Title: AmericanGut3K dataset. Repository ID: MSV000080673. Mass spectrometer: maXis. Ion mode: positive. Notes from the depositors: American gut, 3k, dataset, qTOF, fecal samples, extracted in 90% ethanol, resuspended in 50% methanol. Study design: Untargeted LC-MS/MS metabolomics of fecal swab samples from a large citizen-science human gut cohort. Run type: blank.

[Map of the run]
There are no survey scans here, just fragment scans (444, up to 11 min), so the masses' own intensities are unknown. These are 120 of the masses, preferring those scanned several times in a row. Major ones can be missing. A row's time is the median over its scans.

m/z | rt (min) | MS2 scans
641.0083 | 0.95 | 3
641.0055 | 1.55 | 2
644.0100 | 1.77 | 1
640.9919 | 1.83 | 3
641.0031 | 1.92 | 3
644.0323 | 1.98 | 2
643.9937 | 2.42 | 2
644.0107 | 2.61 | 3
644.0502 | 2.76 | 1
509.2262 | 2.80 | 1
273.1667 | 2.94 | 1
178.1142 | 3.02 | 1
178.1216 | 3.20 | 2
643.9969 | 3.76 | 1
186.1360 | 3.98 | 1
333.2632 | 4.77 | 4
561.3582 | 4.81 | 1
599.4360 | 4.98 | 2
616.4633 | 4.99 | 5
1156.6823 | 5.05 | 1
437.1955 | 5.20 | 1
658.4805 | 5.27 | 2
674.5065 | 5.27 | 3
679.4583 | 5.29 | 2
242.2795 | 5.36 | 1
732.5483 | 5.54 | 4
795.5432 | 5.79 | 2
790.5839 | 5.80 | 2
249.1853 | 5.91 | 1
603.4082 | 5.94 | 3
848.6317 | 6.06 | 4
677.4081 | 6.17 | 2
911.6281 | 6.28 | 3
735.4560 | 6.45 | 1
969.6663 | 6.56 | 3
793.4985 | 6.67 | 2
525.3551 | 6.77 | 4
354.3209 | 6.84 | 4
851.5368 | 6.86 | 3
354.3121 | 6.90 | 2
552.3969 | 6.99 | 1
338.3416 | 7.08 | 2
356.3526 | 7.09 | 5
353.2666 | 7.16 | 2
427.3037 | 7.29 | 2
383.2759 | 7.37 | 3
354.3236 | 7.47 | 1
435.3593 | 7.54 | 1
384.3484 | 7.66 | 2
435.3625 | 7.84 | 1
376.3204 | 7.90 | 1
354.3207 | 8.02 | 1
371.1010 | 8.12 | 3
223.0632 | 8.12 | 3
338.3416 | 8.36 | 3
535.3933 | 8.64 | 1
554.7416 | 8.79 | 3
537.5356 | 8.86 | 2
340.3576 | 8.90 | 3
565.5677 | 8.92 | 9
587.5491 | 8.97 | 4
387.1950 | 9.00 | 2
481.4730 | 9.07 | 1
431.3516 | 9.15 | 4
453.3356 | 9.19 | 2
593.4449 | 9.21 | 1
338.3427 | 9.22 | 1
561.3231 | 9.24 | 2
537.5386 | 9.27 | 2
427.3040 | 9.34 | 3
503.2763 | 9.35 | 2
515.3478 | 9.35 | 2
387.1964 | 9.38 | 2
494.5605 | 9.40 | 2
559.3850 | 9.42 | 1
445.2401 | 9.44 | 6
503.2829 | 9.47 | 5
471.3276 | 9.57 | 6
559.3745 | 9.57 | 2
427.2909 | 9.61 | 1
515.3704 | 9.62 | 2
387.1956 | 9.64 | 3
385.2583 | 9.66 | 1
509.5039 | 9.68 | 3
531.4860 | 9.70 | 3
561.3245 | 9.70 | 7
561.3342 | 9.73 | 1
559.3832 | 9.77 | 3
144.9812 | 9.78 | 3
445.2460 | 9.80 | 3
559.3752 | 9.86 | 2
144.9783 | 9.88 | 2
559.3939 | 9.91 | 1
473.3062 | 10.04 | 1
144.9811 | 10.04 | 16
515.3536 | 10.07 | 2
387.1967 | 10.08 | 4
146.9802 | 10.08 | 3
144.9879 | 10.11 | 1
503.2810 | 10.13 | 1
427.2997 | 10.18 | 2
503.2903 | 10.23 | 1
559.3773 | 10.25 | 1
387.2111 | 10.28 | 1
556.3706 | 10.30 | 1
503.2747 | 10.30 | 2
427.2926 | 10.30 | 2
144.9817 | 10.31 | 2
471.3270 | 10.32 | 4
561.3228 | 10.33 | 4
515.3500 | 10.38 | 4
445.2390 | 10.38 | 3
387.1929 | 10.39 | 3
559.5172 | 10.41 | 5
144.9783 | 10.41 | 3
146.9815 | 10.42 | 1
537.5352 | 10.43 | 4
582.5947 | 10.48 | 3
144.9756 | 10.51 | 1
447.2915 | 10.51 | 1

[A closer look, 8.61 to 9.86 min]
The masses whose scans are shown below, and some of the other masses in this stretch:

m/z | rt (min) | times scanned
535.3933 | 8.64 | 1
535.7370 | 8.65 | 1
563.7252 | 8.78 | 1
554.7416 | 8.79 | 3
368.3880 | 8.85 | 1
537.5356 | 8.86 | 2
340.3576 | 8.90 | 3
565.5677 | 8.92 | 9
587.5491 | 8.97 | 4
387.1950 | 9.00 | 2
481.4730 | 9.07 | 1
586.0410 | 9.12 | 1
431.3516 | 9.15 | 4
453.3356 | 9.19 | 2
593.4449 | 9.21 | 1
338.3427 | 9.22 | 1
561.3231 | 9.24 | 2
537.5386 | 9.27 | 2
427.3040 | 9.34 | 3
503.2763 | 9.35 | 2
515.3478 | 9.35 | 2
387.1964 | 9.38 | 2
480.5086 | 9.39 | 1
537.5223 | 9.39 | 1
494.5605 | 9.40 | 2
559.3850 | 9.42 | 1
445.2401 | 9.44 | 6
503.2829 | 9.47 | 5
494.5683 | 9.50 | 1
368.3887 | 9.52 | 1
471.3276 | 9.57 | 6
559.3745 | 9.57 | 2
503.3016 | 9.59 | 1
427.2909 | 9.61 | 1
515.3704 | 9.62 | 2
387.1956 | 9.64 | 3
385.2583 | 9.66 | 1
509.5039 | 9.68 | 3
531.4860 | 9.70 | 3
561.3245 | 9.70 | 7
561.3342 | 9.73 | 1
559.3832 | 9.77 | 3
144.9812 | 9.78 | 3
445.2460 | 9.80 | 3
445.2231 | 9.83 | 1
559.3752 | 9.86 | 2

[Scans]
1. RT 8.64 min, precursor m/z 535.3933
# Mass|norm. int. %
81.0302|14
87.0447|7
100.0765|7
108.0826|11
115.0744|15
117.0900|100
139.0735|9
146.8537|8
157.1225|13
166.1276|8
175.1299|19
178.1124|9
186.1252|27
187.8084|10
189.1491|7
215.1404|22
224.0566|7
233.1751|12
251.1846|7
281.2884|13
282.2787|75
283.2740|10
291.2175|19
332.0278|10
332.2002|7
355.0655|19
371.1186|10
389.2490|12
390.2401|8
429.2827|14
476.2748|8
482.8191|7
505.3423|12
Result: Fragments with one fitting formula: 157.1225 C9H17O2+, 100.0765 C5H10NO+, 87.0447 C4H7O2+. No confident formula. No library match.

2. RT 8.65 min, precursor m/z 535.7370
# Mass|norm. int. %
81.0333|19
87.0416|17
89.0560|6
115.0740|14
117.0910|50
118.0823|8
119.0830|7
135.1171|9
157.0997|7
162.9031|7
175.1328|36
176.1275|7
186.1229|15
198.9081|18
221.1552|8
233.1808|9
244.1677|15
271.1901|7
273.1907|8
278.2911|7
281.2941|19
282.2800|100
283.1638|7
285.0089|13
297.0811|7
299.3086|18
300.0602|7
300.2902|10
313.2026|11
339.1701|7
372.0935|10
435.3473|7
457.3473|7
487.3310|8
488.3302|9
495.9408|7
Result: Fragments with one fitting formula: 135.1171 C10H15+, 117.0910 C6H13O2+. No confident formula. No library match.

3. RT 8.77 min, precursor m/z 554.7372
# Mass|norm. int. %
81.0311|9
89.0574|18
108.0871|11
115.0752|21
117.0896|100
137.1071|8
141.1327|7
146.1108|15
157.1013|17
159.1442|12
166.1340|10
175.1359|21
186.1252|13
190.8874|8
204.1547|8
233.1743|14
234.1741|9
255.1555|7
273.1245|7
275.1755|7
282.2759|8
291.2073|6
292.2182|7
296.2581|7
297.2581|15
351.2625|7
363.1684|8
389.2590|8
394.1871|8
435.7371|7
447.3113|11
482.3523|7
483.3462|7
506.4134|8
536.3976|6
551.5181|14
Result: Fragments with one fitting formula: 157.1013 C12H13+, 137.1071 C8H13N2+. No confident formula. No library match.

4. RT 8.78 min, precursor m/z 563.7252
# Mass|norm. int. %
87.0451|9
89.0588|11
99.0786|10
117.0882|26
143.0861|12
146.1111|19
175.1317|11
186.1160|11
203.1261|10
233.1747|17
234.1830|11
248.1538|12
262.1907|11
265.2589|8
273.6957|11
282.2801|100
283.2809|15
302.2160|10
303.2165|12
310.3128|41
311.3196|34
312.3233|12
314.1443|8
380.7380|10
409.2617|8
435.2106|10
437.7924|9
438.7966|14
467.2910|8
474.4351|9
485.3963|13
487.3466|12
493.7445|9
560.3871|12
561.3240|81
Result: Fragments with one fitting formula: 143.0861 C11H11+, 89.0588 C4H9O2+. No confident formula. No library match.

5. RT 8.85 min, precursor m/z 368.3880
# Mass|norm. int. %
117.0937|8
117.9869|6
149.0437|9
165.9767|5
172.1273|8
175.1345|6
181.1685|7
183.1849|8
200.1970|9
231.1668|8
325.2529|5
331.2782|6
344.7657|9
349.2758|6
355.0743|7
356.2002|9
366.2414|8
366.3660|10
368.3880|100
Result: Tentative composition C24H50NO+. A better scan would help confirm this.

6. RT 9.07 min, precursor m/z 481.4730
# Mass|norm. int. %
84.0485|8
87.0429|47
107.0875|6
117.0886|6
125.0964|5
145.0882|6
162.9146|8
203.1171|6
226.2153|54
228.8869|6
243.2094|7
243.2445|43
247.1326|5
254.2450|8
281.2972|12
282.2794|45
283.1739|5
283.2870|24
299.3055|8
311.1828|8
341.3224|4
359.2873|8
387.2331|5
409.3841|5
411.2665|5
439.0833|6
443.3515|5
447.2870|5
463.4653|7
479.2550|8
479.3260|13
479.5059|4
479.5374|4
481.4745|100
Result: C30H61N2O2+; most likely C30H60N2O2 as [M+H]+. No structure assigned. A better scan would help confirm this.
Ranked candidates for C30H60N2O2 [M+H]+:
CCCCCCCCCCCCCCCC(=O)NCCNC(=O)CCCCCCCCCCC (in silico) (16%)
something else (84%)
Peak formulas, by exact mass:
87.0429 C4H7O2+
125.0964 C8H13O+
226.2153 C14H28NO+
243.2094 C18H27+
282.2794 C18H36NO+
299.3055 C18H39N2O+
481.4745 C30H61N2O2+ precursor

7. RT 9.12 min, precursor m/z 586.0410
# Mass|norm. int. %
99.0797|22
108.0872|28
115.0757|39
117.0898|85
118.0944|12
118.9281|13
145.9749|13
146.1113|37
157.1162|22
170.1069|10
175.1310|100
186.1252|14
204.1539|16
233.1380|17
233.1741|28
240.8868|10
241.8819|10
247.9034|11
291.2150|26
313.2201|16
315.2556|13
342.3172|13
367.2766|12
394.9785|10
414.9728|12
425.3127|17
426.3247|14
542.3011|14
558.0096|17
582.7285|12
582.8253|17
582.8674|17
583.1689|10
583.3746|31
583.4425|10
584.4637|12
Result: Mass differences fit C2H4 to 558.0096. Fragments with one fitting formula: 115.0757 C6H11O2+. No confident formula. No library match.

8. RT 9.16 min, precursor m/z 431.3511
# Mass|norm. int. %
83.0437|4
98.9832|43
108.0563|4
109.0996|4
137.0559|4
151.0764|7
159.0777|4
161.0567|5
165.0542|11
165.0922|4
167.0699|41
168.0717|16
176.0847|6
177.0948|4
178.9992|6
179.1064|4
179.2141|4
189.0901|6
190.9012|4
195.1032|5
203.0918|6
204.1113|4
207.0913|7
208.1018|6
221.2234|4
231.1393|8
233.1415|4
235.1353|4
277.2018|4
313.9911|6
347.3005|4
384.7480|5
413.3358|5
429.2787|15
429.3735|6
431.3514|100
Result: Tentative composition C28H47O3+.

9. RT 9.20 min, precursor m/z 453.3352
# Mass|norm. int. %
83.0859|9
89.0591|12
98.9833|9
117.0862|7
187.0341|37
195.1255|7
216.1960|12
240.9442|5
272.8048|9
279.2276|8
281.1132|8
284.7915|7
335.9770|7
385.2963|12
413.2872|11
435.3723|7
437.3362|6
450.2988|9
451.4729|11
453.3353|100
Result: Tentative composition C30H45O3+. A better scan would help confirm this.

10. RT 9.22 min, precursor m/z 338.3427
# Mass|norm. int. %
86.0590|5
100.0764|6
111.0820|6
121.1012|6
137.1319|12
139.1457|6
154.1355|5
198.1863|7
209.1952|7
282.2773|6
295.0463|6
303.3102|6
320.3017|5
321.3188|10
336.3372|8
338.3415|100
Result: Tentative composition C22H44NO+. A better scan would help confirm this.

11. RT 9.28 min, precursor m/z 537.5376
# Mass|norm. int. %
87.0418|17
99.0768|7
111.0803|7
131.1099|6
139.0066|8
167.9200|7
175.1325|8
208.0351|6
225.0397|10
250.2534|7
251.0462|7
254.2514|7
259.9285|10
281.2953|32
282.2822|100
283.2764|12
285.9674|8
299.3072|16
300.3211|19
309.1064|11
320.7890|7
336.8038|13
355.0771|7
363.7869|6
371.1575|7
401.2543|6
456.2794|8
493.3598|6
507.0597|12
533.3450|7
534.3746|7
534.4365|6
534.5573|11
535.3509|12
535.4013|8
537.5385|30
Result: Tentative composition C34H69N2O2+. A better scan would help confirm this. Much of the strong signal is not assigned to this ion.

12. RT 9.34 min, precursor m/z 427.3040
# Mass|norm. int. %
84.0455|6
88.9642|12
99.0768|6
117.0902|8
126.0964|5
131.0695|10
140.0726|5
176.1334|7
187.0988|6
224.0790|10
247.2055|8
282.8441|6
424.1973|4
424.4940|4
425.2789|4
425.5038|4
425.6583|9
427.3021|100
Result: Tentative composition C22H44NaO6+. A better scan would help confirm this.

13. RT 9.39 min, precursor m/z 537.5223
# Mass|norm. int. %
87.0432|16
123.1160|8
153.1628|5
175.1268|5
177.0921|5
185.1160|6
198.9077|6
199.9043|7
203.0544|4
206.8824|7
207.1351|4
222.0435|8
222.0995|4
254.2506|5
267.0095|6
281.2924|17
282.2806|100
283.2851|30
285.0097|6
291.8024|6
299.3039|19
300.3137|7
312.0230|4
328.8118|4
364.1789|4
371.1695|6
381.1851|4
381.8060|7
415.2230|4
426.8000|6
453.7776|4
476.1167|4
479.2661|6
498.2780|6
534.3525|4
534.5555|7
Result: Fragments with one fitting formula: 123.1160 C9H15+, 87.0432 C4H7O2+. No confident formula. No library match.

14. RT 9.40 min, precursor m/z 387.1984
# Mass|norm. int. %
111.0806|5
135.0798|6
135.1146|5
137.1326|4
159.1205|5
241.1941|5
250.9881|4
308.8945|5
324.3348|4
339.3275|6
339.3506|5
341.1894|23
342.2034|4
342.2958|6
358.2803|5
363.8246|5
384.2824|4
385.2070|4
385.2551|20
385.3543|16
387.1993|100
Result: Fragments with one fitting formula: 137.1326 C10H17+, 111.0806 C7H11O+. No confident formula. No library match.

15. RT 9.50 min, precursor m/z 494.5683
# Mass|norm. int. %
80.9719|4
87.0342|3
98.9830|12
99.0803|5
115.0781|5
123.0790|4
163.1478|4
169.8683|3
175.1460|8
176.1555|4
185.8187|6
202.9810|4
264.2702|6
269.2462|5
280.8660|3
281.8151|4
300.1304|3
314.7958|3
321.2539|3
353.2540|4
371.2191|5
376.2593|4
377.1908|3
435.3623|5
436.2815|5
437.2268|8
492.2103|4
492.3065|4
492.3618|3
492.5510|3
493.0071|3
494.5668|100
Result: Tentative composition C34H72N+. A better scan would help confirm this.

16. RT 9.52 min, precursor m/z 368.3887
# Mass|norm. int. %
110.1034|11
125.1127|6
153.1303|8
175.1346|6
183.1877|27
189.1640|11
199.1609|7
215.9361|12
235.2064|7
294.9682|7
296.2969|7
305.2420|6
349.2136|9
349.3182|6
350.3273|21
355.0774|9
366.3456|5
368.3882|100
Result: Tentative composition C24H50NO+. A better scan would help confirm this.

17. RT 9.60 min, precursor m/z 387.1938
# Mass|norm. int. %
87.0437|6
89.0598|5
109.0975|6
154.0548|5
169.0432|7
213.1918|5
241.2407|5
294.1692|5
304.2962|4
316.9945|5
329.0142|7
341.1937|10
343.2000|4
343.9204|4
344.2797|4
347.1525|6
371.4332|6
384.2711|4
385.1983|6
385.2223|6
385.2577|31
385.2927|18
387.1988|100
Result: Fragments with one fitting formula: 89.0598 C4H9O2+, 87.0437 C4H7O2+. Commonly read as 89.0598 (polyethylene glycol unit), though other structures fit. No confident formula. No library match.

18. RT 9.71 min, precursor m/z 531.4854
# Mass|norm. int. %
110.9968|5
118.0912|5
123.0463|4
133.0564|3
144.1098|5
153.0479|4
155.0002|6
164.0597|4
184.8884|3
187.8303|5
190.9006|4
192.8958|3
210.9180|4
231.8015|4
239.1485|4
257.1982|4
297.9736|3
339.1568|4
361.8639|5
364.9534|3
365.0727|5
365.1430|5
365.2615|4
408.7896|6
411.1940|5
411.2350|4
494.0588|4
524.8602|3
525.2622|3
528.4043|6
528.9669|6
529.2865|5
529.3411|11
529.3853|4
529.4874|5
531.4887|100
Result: Ion formula C32H64N2NaO2+; adduct and structure open. Another ion of the same compound would help confirm this.

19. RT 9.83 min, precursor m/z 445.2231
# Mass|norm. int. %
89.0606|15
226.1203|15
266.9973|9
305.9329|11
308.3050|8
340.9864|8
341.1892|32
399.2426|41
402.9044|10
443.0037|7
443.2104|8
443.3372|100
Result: Tentative composition C26H29N4O3+.

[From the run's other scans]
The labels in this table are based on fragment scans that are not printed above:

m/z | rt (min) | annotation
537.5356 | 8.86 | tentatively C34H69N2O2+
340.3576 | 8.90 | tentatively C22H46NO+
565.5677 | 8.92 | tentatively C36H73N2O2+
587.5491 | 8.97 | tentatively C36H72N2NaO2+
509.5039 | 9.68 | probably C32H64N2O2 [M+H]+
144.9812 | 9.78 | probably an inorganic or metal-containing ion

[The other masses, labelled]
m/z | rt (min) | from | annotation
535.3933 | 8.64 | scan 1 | unlabelled
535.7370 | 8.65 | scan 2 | unlabelled
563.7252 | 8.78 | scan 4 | unlabelled
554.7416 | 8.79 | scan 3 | unlabelled
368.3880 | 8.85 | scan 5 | tentatively C24H50NO+
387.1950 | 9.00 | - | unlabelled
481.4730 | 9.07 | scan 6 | probably C30H60N2O2 [M+H]+
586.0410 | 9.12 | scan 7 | unlabelled
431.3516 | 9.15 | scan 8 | tentatively C28H47O3+
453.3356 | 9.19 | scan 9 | tentatively C30H45O3+
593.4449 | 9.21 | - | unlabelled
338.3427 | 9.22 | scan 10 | tentatively C22H44NO+
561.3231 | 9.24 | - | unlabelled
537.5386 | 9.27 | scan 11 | tentatively C34H69N2O2+ (the spectrum may be mixed)
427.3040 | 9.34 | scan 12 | tentatively C22H44NaO6+
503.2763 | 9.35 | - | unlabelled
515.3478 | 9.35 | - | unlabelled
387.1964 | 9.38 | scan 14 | unlabelled
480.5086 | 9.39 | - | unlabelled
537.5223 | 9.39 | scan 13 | unlabelled
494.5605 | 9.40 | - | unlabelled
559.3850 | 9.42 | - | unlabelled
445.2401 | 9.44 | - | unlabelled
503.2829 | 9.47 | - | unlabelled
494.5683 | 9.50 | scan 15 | tentatively C34H72N+
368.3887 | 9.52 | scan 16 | tentatively C24H50NO+
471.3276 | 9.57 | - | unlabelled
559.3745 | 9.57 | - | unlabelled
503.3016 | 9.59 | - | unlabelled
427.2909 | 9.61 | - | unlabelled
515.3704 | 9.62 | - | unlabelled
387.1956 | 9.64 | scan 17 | unlabelled
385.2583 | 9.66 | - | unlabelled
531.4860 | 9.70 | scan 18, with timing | probably [M+Na]+ of the molecule that gives 509.5039 (C32H64N2O2)
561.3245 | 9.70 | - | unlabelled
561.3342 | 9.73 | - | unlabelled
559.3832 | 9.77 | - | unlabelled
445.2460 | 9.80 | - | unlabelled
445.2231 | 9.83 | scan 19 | tentatively C26H29N4O3+
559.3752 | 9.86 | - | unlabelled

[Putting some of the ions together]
- At 9.68 min, 2 masses probably come from one molecule, C32H64N2O2: 509.5039 [M+H]+ and 531.4860 [M+Na]+.